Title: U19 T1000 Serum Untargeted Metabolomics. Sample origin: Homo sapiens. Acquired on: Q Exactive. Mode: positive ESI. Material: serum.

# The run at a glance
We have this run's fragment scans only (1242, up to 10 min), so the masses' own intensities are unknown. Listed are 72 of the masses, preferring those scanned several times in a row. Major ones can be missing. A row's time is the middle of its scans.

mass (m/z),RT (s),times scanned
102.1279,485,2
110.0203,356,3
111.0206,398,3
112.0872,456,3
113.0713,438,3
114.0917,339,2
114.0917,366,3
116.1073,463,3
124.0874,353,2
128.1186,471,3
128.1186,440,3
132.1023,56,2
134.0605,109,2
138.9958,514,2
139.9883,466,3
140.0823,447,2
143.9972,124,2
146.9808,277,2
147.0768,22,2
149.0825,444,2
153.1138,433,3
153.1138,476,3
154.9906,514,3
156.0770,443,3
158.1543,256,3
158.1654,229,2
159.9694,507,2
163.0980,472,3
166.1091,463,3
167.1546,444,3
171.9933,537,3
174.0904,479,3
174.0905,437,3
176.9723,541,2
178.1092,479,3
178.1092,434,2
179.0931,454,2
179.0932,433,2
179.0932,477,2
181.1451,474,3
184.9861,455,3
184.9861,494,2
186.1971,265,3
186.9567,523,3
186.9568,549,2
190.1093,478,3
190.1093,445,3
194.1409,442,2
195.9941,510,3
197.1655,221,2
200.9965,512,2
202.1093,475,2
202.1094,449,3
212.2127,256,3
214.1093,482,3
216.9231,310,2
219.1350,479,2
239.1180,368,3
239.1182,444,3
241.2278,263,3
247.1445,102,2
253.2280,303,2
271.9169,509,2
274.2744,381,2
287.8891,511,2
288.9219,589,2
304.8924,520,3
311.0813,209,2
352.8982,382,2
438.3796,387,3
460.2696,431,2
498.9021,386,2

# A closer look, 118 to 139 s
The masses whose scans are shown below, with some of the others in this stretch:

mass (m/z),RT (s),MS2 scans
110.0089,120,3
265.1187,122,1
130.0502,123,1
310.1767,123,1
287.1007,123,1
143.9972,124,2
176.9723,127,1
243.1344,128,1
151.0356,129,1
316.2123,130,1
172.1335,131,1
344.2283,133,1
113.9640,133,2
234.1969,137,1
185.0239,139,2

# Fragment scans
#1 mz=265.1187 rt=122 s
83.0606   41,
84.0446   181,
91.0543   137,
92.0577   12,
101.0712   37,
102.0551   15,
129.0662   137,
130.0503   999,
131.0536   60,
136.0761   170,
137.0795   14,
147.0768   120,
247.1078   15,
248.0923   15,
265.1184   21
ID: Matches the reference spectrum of Phenylacetylglutamine. Formula C13H16N2O4, ion [M+H]+, structure NC(=O)CCC(NC(=O)Cc1ccccc1)C(=O)O. Class: Organic acids and derivatives > Carboxylic acids and derivatives.
Annotated peaks: 265.1184: C13H17N2O4+ precursor; 248.0923: C13H14NO4+ loss of NH3; 247.1078: C13H15N2O3+ loss of H2O; 147.0768: C5H11N2O3+ (piece *NC(CCC(N)=O)C(=O)O); 136.0761: C8H10NO+ (piece *NC(=O)Cc1ccccc1); 130.0503: C5H8NO3+ (piece *C(CCC(N)=O)C(=O)O); 129.0662: C5H9N2O2+ loss of C8H8O2; 102.0551: C4H8NO2+ loss of C9H9NO2; 101.0712: C4H9N2O+ loss of C9H8O3; 91.0543: C7H7+ benzyl/tropylium; 84.0446: C4H6NO+ loss of C9H11NO3; 83.0606: C4H7N2+ loss of C9H10O4

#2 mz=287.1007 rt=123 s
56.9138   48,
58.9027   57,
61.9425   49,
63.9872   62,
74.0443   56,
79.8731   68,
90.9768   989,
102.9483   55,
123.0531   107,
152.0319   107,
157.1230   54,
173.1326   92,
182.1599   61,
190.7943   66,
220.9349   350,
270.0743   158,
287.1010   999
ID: Elutes with scan 1, and the two masses fit one molecule, C13H16N2O4, as [M+H]+ there and [M+Na]+ here. That would make the ion C13H16N2NaO4+.

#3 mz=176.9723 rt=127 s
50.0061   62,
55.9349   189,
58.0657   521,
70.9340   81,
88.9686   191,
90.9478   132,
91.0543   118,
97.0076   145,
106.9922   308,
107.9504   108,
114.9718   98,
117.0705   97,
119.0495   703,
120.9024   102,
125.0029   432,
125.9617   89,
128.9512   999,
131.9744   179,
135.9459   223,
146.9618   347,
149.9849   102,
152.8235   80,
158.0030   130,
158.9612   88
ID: Probably not a sample metabolite as such: iron adduct ion, FeC3H7NO4+. (p = 0.95)

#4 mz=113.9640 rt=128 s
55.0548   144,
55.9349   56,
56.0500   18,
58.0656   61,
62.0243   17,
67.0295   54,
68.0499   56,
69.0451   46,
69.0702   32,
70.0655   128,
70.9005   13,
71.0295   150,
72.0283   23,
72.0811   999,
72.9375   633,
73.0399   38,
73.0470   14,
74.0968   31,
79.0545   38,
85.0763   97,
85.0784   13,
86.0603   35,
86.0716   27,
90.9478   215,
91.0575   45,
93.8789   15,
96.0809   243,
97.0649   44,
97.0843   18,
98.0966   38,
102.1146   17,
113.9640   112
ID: Probably not a sample metabolite as such: iron adduct ion, FeC2H4NO+. A better scan would help confirm this. (p = 0.95)

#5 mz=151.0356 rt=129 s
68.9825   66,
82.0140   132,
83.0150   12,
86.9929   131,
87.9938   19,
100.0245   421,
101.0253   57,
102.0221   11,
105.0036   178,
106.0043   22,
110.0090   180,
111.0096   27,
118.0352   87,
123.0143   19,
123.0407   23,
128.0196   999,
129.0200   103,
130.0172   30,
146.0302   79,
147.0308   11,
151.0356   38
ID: Probably not a sample metabolite as such: magnesium adduct ion, MgC5H7N2O2+. (p = 0.79)

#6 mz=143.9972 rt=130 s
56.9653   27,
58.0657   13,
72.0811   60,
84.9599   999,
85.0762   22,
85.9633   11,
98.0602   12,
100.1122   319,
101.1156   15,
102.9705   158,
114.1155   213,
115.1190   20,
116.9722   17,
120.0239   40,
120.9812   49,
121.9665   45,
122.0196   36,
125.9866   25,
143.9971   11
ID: Formula: undetermined. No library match.

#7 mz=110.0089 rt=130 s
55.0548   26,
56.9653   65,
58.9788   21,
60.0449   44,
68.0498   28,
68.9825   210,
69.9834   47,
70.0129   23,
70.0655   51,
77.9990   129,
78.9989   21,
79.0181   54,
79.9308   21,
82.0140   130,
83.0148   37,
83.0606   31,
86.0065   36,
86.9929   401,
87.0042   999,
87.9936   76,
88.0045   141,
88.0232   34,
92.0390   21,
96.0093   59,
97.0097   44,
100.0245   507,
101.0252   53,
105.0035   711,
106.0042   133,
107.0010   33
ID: Probably not a sample metabolite as such: magnesium adduct ion, MgC3H4NO2+. (p = 0.96)

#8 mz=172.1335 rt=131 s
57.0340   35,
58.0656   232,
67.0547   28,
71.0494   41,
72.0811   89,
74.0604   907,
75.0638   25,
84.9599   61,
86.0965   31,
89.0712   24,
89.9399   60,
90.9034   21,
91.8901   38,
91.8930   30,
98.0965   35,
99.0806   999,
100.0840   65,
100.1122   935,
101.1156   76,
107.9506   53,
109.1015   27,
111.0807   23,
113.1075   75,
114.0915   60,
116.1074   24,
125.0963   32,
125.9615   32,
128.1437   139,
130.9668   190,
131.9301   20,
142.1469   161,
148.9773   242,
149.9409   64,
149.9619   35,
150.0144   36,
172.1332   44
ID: Likely formula C9H17NO2 ([M+H]+, ion C9H18NO2+). (p = 0.86).
Annotated peaks: 172.1332: C9H18NO2+ precursor; 128.1437: C8H18N+ loss of CO2; 114.0915: C6H12NO+ loss of C3H6O; 100.1122: C6H14N+ loss of C3H4O2; 99.0806: C6H11O+ loss of C3H7NO; 74.0604: C3H8NO+ loss of C6H10O; 72.0811: C4H10N+ loss of C5H8O2; 71.0494: C4H7O+ loss of C5H11NO; 58.0656: C3H8N+ loss of C6H10O2

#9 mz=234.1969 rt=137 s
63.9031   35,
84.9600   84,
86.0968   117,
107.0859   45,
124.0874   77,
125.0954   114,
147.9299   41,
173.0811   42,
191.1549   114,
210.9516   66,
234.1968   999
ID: Likely formula C14H23N3 ([M+H]+, ion C14H24N3+). A better scan would help confirm this. (p = 0.75).
Annotated peaks: 234.1968: C14H24N3+ precursor; 191.1549: C12H19N2+ loss of C2H5N; 124.0874: C6H10N3+ loss of C8H14; 107.0859: C8H11+ loss of C6H13N3; 86.0968: C5H12N+ loss of C9H12N2

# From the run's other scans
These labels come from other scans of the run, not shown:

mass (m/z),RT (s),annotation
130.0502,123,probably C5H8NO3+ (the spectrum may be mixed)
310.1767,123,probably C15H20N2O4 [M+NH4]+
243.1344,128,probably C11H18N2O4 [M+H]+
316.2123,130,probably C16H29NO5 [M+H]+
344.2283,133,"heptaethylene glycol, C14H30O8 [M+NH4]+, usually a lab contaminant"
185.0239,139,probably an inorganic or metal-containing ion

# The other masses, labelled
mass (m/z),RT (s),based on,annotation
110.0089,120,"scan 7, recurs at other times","probably a magnesium adduct ion (perhaps background, or a peak's tail)"
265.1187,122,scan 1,"putatively Phenylacetylglutamine, C13H16N2O4 [M+H]+"
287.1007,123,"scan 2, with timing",probably [M+Na]+ of the molecule that gives 265.1187 (putatively Phenylacetylglutamine)
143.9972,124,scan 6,no label
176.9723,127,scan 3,probably an iron adduct ion
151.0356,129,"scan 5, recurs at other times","probably a magnesium adduct ion (perhaps background, or a peak's tail)"
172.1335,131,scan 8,probably C9H17NO2 [M+H]+
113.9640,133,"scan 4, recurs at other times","probably an iron adduct ion (perhaps background, or a peak's tail)"
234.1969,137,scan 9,probably C14H23N3 [M+H]+

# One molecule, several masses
- At 122 s, 2 masses probably come from one molecule, putatively Phenylacetylglutamine (C13H16N2O4): 265.1187 [M+H]+ and 287.1007 [M+Na]+.